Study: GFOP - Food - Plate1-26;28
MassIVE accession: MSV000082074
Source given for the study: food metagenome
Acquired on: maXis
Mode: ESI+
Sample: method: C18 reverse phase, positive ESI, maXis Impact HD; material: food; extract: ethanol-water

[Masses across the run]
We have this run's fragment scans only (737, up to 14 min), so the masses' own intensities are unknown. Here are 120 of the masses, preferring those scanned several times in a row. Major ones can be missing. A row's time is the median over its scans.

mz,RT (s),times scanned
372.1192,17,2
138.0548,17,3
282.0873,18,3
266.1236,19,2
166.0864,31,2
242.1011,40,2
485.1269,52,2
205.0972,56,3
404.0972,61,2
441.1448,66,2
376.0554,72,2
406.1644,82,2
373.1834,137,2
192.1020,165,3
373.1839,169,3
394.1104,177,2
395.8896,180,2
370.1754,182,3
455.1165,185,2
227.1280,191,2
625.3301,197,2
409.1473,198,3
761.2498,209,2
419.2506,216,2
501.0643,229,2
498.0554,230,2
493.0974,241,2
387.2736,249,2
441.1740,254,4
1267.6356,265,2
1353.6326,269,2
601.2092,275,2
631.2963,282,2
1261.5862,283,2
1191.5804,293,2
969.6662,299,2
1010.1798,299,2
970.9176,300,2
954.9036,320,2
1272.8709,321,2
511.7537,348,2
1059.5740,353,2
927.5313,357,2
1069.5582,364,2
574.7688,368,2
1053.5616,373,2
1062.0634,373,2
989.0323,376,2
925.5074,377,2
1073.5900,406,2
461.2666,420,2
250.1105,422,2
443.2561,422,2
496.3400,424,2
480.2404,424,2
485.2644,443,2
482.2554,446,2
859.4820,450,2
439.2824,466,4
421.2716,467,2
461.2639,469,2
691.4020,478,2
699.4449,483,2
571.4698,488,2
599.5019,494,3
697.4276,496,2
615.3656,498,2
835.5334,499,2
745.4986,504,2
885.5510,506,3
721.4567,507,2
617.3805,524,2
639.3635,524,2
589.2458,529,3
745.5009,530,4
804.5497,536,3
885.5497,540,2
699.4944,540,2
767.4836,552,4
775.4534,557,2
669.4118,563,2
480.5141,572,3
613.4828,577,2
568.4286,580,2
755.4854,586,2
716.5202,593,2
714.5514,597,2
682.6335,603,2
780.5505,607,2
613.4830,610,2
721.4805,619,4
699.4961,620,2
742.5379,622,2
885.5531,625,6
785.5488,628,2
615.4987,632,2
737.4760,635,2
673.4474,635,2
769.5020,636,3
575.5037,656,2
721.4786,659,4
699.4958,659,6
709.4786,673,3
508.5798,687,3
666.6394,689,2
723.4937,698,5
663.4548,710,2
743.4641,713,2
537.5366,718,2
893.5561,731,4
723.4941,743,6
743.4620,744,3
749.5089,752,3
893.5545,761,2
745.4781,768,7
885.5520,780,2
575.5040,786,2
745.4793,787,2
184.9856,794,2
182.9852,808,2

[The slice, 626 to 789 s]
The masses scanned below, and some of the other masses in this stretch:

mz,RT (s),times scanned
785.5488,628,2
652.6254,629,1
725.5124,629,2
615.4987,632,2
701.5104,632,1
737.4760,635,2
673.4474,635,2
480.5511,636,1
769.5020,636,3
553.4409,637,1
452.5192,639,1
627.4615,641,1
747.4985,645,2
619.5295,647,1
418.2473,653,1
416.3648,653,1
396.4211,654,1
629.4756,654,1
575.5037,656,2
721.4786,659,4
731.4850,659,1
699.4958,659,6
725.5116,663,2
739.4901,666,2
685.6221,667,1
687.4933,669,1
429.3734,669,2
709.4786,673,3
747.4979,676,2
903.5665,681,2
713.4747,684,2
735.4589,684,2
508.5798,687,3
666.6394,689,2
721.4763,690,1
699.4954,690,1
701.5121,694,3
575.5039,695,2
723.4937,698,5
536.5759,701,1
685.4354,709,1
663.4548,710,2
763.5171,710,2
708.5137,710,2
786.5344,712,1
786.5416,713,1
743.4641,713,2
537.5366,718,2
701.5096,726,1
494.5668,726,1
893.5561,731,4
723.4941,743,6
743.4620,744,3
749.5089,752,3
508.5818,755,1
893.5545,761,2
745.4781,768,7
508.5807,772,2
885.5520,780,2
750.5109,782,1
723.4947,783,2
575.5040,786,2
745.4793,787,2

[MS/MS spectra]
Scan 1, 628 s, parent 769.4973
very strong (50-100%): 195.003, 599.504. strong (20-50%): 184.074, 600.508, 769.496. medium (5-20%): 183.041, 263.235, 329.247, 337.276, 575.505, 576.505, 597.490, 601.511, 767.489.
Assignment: Ion formula probably C40H75NaO10P+. Confidence 0.60. Likely class: Glycerophospholipids.

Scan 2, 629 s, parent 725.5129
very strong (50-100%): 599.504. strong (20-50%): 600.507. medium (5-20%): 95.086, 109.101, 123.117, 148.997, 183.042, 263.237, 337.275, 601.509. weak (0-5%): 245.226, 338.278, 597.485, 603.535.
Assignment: C41H74O8P+; most likely C41H73O8P as [M+H]+. No structure assigned. Confidence 0.98.

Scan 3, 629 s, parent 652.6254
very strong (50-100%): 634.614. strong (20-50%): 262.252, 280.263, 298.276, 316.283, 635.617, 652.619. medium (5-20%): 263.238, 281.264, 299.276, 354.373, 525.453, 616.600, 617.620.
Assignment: C41H82NO4+; most likely C41H81NO4 as [M+H]+. No structure assigned. Confidence 0.98. Likely class: Sphingolipids.

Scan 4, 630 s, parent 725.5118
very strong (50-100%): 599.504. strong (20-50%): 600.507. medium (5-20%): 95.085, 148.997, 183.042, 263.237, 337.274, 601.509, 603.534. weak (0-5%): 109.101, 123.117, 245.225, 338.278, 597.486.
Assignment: C41H74O8P+; most likely C41H73O8P as [M+H]+. No structure assigned. Confidence 0.98.

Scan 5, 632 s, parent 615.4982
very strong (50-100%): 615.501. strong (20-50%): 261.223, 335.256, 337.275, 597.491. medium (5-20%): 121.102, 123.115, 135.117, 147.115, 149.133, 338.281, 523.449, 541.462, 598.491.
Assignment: By mass alone: 149.133 C11H17+. No formula scored well. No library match.

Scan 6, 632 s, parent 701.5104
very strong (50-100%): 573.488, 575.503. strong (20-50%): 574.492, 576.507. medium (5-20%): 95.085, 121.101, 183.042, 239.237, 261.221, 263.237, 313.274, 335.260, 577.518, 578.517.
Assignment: Tentatively 1-palmitoyl-2-linoleoyl-glycero-3-phosphoethanol, CCCCCC=CCC=CCCCCCCCC(=O)OC(COC(=O)CCCCCCCCCCCCCCC)COP(=O)(O)OCC or a related isomer (C39H73O8P, [M+H]+). Confidence 0.54. Likely class: Glycerophospholipids.

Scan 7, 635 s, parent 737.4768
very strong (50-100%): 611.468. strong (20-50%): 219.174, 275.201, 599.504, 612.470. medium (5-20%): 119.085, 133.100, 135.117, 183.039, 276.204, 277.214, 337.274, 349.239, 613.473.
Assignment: By mass alone: 135.117 C10H15+, 119.085 C9H11+. No formula scored well. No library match.

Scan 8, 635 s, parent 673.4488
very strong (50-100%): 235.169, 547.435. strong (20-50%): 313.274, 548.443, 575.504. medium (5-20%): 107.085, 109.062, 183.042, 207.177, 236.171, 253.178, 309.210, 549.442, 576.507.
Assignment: By mass alone: 107.085 C8H11+. No formula scored well. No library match.

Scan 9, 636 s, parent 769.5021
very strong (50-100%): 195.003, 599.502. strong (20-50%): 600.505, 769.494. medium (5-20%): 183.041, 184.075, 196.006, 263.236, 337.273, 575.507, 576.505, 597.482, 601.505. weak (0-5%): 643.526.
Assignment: Ion formula probably C40H75NaO10P+. Confidence 0.60. Likely class: Glycerophospholipids.

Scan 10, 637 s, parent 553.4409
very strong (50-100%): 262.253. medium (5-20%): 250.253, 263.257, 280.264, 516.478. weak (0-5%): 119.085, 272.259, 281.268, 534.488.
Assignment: Tentative formulas, best first: C28H61N2O8+ 0.10. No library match.

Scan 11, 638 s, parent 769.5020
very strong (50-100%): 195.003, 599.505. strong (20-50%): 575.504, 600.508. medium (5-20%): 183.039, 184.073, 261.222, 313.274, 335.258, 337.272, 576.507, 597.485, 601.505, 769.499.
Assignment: Ion formula probably C40H75NaO10P+. Confidence 0.60. Likely class: Glycerophospholipids.

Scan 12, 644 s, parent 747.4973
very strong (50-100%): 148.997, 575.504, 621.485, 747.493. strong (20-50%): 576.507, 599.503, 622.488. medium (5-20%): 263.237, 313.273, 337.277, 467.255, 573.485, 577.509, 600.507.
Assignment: Tentatively CCCCCC=CCC=CCCCCCCCC(=O)OCC(COP(=O)(O)OCC)OC(=O)CCCCCCCC=CCC=CCCCCC or a related isomer (C41H73O8P, [M+Na]+). Confidence 0.53.
Possible structures for C41H73O8P [M+Na]+ (probability):
  CCCCCC=CCC=CCCCCCCCC(=O)OCC(COP(=O)(O)OCC)OC(=O)CCCCCCCC=CCC=CCCCCC (34%)
  not listed (66%)

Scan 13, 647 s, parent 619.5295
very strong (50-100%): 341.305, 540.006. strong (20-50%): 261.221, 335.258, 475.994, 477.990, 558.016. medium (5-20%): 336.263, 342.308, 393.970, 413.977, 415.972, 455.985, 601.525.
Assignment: The ion is C39H71O5+. Much of the strong signal is not assigned to this ion.

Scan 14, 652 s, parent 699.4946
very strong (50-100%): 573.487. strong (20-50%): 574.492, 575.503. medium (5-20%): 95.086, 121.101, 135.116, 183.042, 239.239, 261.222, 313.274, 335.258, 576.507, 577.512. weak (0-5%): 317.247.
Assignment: Tentatively CCC=CCC=CCC=CCCCCCCCC(=O)OC(COC(=O)CCCCCCCCCCCCCCC)COP(=O)(O)OCC or a related isomer (C39H71O8P, [M+H]+). Confidence 0.67. Likely class: Glycerophospholipids.

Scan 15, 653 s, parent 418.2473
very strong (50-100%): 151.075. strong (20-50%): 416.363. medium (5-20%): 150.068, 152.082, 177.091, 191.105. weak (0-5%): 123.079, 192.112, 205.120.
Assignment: By mass alone: 152.082 C7H10N3O+, 151.075 C9H11O2+. No formula scored well. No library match.

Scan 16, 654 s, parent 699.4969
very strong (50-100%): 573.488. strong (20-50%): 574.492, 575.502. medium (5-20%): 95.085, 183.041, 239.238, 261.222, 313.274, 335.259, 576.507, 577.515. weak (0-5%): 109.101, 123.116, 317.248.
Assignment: Tentatively CCC=CCC=CCC=CCCCCCCCC(=O)OC(COC(=O)CCCCCCCCCCCCCCC)COP(=O)(O)OCC or a related isomer (C39H71O8P, [M+H]+). Confidence 0.67. Likely class: Glycerophospholipids.

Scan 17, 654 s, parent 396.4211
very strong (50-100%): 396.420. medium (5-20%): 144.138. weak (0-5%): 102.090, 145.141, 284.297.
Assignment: Ion formula probably C26H54NO+. A better scan would help confirm this. Confidence 0.85.
Possible structures for C26H53NO [M+H]+ (probability):
  N-octadecyloctanamide, CCCCCCCCCCCCCCCCCCNC(=O)CCCCCCC (27%)
  2,3-dimethyl-N-octadecylhexanamide, CCCCCCCCCCCCCCCCCCNC(=O)C(C)C(C)CCC (5%)
  N-hexadecyldecanamide, CCCCCCCCCCCCCCCCNC(=O)CCCCCCCCC (3%)
  not listed (65%)

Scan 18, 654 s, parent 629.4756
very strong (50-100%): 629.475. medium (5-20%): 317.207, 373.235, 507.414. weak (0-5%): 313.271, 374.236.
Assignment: The ion is C37H66NaO6+.

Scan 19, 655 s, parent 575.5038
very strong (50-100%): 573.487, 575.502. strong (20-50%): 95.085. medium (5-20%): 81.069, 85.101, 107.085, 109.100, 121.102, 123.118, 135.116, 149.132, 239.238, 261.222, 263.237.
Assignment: Ion formula probably C37H67O4+. Confidence 0.78.

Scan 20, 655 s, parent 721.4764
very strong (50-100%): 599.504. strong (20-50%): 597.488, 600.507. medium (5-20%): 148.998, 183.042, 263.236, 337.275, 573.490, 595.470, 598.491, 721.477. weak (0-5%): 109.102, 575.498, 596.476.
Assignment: Comes out with scan 14, and together they fit one molecule, C39H71O8P, as [M+H]+ there and [M+Na]+ here. That would make the ion C39H71NaO8P+.

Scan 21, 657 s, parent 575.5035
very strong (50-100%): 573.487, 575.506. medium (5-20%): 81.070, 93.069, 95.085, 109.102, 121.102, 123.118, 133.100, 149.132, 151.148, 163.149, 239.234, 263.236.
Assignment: By mass alone: 151.148 C11H19+, 149.132 C11H17+, 95.085 C7H11+, 93.069 C7H9+, 81.070 C6H9+. Tentative formulas, best first: C37H67O4+ 0.79. The first would be C37H66O4 as [M+H]+. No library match.

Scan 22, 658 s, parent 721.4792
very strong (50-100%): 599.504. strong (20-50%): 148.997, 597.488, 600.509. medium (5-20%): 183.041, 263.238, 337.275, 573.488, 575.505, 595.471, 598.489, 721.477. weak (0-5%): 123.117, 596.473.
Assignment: Elutes with scan 14, and together they fit one molecule, C39H71O8P, as [M+H]+ there and [M+Na]+ here. That would make the ion C39H71NaO8P+.

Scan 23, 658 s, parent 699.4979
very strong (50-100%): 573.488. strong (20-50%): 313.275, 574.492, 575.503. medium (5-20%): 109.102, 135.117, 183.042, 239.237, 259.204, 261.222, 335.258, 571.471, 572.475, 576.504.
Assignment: Tentatively CCC=CCC=CCC=CCCCCCCCC(=O)OC(COC(=O)CCCCCCCCCCCCCCC)COP(=O)(O)OCC or a related isomer (C39H71O8P, [M+H]+). Confidence 0.66. Likely class: Glycerophospholipids.

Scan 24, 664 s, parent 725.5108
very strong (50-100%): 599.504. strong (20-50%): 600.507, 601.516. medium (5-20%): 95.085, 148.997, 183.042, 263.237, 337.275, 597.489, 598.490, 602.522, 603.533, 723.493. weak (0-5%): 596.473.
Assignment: C41H74O8P+; most likely C41H73O8P as [M+H]+. No structure assigned. Confidence 0.98.

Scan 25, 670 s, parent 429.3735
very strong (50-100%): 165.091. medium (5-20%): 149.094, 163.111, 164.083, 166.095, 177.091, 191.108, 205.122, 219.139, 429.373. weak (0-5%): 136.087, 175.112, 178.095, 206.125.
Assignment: C29H49O2+; most likely C29H48O2 as [M+H]+. No structure assigned. Confidence 0.73. Likely class: Prenol lipids.

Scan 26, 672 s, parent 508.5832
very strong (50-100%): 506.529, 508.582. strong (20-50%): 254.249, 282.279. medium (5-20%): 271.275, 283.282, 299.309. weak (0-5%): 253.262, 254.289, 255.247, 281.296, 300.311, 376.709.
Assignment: Ion formula probably C35H74N+. A better scan would help confirm this.

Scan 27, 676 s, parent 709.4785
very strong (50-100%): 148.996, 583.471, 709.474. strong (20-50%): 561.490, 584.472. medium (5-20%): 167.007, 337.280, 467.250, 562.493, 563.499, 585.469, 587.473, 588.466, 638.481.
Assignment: Ion formula probably C38H71NaO8P+. A better scan would help confirm this.

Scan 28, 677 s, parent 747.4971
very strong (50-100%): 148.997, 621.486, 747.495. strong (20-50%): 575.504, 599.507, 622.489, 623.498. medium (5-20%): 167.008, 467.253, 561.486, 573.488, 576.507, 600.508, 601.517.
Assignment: Tentatively CCCCCC=CCC=CCCCCCCCC(=O)OCC(COP(=O)(O)OCC)OC(=O)CCCCCCCC=CCC=CCCCCC or a related isomer (C41H73O8P, [M+Na]+). Confidence 0.52.
Possible structures for C41H73O8P [M+Na]+ (probability):
  CCCCCC=CCC=CCCCCCCCC(=O)OCC(COP(=O)(O)OCC)OC(=O)CCCCCCCC=CCC=CCCCCC (26%)
  not listed (74%)

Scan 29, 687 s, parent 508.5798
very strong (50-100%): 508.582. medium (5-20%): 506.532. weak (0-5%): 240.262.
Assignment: Ion formula probably C35H74N+. A better scan would help confirm this.

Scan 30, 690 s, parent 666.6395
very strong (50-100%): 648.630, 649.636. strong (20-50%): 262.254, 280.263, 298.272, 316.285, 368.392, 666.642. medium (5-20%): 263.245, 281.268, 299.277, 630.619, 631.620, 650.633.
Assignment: A weak lead: Cer 42:1;O3, C42H83NO4, [M+H]+. Confidence 0.53.

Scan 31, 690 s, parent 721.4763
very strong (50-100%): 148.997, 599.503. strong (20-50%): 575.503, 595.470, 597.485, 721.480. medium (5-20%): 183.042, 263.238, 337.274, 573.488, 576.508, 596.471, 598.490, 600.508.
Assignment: CCC=CCC=CCC=CCCCCCCCC(=O)OC(COC(=O)CCCCCCCCCCCCCCC)COP(=O)(O)OCC or a close isomer (C39H71O8P, [M+Na]+). Confidence 0.92. Likely class: Glycerophospholipids.
Possible structures for C39H71O8P [M+Na]+ (probability):
  CCC=CCC=CCC=CCCCCCCCC(=O)OC(COC(=O)CCCCCCCCCCCCCCC)COP(=O)(O)OCC (37%)
  CCCC=CCC=CCCCCCCCC(=O)OC(COC(=O)CCCCCCCC=CCCCCCCCC)COP(=O)(O)OCC (4%)
  CCC=CCC=CCC=CCCCCCCCCCC(=O)OC(COC(=O)CCCCCCCCCCCCC)COP(=O)(O)OCC (3%)
  not listed (56%)

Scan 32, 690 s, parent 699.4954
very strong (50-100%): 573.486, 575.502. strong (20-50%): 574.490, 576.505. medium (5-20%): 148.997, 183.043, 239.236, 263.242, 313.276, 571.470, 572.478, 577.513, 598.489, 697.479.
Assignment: Elutes with scan 31, and together they fit one molecule, C39H71O8P, as [M+Na]+ there and [M+H]+ here. Tentatively CCC=CCC=CCC=CCCCCCCCC(=O)OC(COC(=O)CCCCCCCCCCCCCCC)COP(=O)(O)OCC or a related isomer (C39H71O8P, [M+H]+). Confidence 0.58. Likely class: Glycerophospholipids. A better scan would help confirm this.

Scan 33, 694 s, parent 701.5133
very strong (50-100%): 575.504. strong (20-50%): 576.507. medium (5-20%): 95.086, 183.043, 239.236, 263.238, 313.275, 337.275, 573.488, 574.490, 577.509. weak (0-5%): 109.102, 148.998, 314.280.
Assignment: Tentatively 1-palmitoyl-2-linoleoyl-glycero-3-phosphoethanol, CCCCCC=CCC=CCCCCCCCC(=O)OC(COC(=O)CCCCCCCCCCCCCCC)COP(=O)(O)OCC or a related isomer (C39H73O8P, [M+H]+). Confidence 0.56. Likely class: Glycerophospholipids.

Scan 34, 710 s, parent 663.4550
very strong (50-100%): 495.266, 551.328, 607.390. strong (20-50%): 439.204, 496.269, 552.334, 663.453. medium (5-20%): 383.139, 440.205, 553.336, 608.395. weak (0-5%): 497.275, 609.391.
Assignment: Level 2: Tris(2,4-di-tert-butylphenyl)phosphate | C42H63O4P | [M+H]+ | CC(C)(C)c1ccc(OP(=O)(Oc2ccc(C(C)(C)C)cc2C(C)(C)C)Oc2ccc(C(C)(C)C)cc2C(C)(C)C)c(C(C)(C)C)c1 Isomers are not excluded. (Organic acids and derivatives / Organic phosphoric acids and derivatives)

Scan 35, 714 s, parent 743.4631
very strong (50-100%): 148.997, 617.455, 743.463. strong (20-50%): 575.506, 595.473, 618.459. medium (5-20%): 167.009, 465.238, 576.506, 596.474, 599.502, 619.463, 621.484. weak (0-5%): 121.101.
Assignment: Tentatively CCC=CCC=CCC=CCCCCCCCC(=O)OCC(COP(=O)(O)OCC)OC(=O)CCCCCCCC=CCC=CCC=CCC or a related isomer (C41H69O8P, [M+Na]+). Confidence 0.51. Likely class: Glycerophospholipids.

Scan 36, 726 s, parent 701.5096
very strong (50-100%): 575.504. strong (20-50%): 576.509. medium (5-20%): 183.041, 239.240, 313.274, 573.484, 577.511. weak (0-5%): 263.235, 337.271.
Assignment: Tentatively 1-palmitoyl-2-linoleoyl-glycero-3-phosphoethanol, CCCCCC=CCC=CCCCCCCCC(=O)OC(COC(=O)CCCCCCCCCCCCCCC)COP(=O)(O)OCC or a related isomer (C39H73O8P, [M+H]+). Confidence 0.55. Likely class: Glycerophospholipids.

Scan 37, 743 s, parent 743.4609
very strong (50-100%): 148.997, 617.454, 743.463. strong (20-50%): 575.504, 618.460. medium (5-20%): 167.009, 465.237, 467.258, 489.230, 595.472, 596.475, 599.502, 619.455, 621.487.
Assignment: C41H69NaO8P+; most likely C41H69O8P as [M+Na]+. No structure assigned. Confidence 0.94. Likely class: Glycerophospholipids.
Possible structures for C41H69O8P [M+Na]+ (probability):
  CCC=CCC=CCC=CCCCCCCCC(=O)OCC(COP(=O)(O)OCC)OC(=O)CCCCCCCC=CCC=CCC=CCC (52%)
  CCC=CCC=CCC=CCCCCCCCCCC(=O)OC(COC(=O)CCCCCC=CCC=CCC=CCC)COP(=O)(O)OCC (11%)
  not listed (37%)

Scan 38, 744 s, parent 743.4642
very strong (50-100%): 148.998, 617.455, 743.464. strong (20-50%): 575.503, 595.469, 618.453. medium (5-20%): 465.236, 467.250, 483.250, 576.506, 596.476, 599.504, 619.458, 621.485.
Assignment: C41H69NaO8P+; most likely C41H69O8P as [M+Na]+. No structure assigned. Confidence 0.93. Likely class: Glycerophospholipids.
Possible structures for C41H69O8P [M+Na]+ (probability):
  CCC=CCC=CCC=CCCCCCCCC(=O)OCC(COP(=O)(O)OCC)OC(=O)CCCCCCCC=CCC=CCC=CCC (52%)
  CCC=CCC=CCC=CCCCCCCCCCC(=O)OC(COC(=O)CCCCCC=CCC=CCC=CCC)COP(=O)(O)OCC (11%)
  not listed (37%)

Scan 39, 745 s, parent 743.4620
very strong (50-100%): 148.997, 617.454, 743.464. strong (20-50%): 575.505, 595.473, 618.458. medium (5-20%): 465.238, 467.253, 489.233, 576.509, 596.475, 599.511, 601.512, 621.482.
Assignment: C41H69NaO8P+; most likely C41H69O8P as [M+Na]+. No structure assigned. Confidence 0.93. Likely class: Glycerophospholipids.
Possible structures for C41H69O8P [M+Na]+ (probability):
  CCC=CCC=CCC=CCCCCCCCC(=O)OCC(COP(=O)(O)OCC)OC(=O)CCCCCCCC=CCC=CCC=CCC (52%)
  CCC=CCC=CCC=CCCCCCCCCCC(=O)OC(COC(=O)CCCCCC=CCC=CCC=CCC)COP(=O)(O)OCC (11%)
  not listed (37%)

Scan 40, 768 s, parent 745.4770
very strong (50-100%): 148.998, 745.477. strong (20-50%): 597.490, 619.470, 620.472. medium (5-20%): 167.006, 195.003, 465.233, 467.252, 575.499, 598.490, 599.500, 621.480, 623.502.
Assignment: C41H71NaO8P+; most likely C41H71O8P as [M+Na]+. No structure assigned. Confidence 0.92. Likely class: Glycerophospholipids.

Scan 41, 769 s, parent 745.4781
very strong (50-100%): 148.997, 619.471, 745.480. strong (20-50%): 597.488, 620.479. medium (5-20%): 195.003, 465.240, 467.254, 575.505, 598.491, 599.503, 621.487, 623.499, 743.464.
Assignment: C41H71NaO8P+; most likely C41H71O8P as [M+Na]+. No structure assigned. Confidence 0.93. Likely class: Glycerophospholipids.

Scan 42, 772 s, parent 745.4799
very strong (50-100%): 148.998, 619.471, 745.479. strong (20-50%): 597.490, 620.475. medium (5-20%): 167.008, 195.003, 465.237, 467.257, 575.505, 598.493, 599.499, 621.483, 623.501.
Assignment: C41H71NaO8P+; most likely C41H71O8P as [M+Na]+. No structure assigned. Confidence 0.94. Likely class: Glycerophospholipids.

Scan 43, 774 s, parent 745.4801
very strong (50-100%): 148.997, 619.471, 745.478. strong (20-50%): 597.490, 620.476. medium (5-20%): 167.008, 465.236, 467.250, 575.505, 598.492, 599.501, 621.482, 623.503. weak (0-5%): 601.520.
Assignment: C41H71NaO8P+; most likely C41H71O8P as [M+Na]+. No structure assigned. Confidence 0.94. Likely class: Glycerophospholipids.

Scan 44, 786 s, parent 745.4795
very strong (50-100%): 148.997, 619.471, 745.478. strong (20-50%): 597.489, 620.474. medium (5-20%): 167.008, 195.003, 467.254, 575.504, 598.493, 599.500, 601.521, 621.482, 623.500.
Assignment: C41H71NaO8P+; most likely C41H71O8P as [M+Na]+. No structure assigned. Confidence 0.93. Likely class: Glycerophospholipids.

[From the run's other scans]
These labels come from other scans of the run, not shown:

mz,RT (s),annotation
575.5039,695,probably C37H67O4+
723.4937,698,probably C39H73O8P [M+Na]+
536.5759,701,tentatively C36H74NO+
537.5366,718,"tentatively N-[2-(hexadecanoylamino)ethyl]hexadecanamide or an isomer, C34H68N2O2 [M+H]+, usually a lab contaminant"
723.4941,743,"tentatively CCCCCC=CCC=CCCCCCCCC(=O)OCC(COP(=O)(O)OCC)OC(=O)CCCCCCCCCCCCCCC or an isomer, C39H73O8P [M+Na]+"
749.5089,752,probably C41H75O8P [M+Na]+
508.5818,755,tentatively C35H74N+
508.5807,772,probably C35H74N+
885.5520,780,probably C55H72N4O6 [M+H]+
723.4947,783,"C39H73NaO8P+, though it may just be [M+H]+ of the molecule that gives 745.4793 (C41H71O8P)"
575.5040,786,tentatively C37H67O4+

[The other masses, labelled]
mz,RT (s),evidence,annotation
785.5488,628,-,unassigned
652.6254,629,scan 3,probably C41H81NO4 [M+H]+
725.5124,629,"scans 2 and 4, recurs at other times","probably C41H73O8P [M+H]+ (perhaps background, or a peak's tail)"
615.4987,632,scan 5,unassigned
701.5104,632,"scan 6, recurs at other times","tentatively 1-palmitoyl-2-linoleoyl-glycero-3-phosphoethanol or an isomer, C39H73O8P [M+H]+ (perhaps background, or a peak's tail)"
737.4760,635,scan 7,unassigned
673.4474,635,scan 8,unassigned
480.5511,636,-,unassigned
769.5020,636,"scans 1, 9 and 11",tentatively C40H75NaO10P+
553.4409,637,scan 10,unassigned
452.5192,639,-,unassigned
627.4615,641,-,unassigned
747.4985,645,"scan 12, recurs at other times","tentatively CCCCCC=CCC=CCCCCCCCC(=O)OCC(COP(=O)(O)OCC)OC(=O)CCCCCCCC=CCC=CCCCCC or an isomer, C41H73O8P [M+Na]+ (perhaps background, or a peak's tail)"
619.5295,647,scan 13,probably C39H71O5+ (the spectrum may be mixed)
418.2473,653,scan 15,unassigned
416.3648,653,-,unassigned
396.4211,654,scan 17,tentatively C26H54NO+
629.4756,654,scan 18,probably C37H66NaO6+
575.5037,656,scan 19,tentatively C37H67O4+
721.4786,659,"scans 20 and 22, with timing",probably [M+Na]+ of the molecule that gives 699.4958 (C39H71O8P)
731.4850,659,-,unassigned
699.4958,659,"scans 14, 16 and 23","tentatively CCC=CCC=CCC=CCCCCCCCC(=O)OC(COC(=O)CCCCCCCCCCCCCCC)COP(=O)(O)OCC or an isomer, C39H71O8P [M+H]+"
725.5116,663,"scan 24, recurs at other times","probably C41H73O8P [M+H]+ (perhaps background, or a peak's tail)"
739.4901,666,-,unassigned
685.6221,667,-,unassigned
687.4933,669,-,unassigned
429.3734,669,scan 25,probably C29H48O2 [M+H]+
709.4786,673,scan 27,tentatively C38H71NaO8P+
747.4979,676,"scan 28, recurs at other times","tentatively CCCCCC=CCC=CCCCCCCCC(=O)OCC(COP(=O)(O)OCC)OC(=O)CCCCCCCC=CCC=CCCCCC or an isomer, C41H73O8P [M+Na]+ (perhaps background, or a peak's tail)"
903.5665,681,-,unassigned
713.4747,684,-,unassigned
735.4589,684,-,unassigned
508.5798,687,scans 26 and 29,tentatively C35H74N+
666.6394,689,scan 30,"tentatively Cer 42:1;O3, C42H83NO4 [M+H]+"
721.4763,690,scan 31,"CCC=CCC=CCC=CCCCCCCCC(=O)OC(COC(=O)CCCCCCCCCCCCCCC)COP(=O)(O)OCC or an isomer, C39H71O8P [M+Na]+"
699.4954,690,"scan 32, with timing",probably [M+H]+ of the molecule that gives 721.4763 (C39H71O8P)
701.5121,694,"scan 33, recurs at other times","tentatively 1-palmitoyl-2-linoleoyl-glycero-3-phosphoethanol or an isomer, C39H73O8P [M+H]+ (perhaps background, or a peak's tail)"
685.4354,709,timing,"probably [M+Na]+ of the molecule that gives 663.4548 (putatively Tris(2,4-di-tert-butylphenyl)phosphate), usually a lab contaminant"
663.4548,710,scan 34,"putatively Tris(2,4-di-tert-butylphenyl)phosphate, C42H63O4P [M+H]+, usually a lab contaminant"
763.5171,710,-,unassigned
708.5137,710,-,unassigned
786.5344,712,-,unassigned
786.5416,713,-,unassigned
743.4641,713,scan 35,"tentatively CCC=CCC=CCC=CCCCCCCCC(=O)OCC(COP(=O)(O)OCC)OC(=O)CCCCCCCC=CCC=CCC=CCC or an isomer, C41H69O8P [M+Na]+"
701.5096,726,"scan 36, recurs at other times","tentatively 1-palmitoyl-2-linoleoyl-glycero-3-phosphoethanol or an isomer, C39H73O8P [M+H]+ (perhaps background, or a peak's tail)"
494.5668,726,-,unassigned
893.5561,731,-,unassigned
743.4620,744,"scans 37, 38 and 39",probably C41H69O8P [M+Na]+
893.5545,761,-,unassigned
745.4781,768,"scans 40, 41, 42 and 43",probably C41H71O8P [M+Na]+
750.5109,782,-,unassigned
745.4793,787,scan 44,probably C41H71O8P [M+Na]+

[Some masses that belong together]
- At 659 s, 2 masses probably come from one molecule, tentatively CCC=CCC=CCC=CCCCCCCCC(=O)OC(COC(=O)CCCCCCCCCCCCCCC)COP(=O)(O)OCC or an isomer (C39H71O8P): 699.4958 [M+H]+ and 721.4786 [M+Na]+.
- At 690 s, 2 masses probably come from one molecule, CCC=CCC=CCC=CCCCCCCCC(=O)OC(COC(=O)CCCCCCCCCCCCCCC)COP(=O)(O)OCC or an isomer (C39H71O8P): 721.4763 [M+Na]+ and 699.4954 [M+H]+.
- At 710 s, 2 masses probably come from one molecule, putatively Tris(2,4-di-tert-butylphenyl)phosphate (C42H63O4P), usually a lab contaminant: 663.4548 [M+H]+ and 685.4354 [M+Na]+.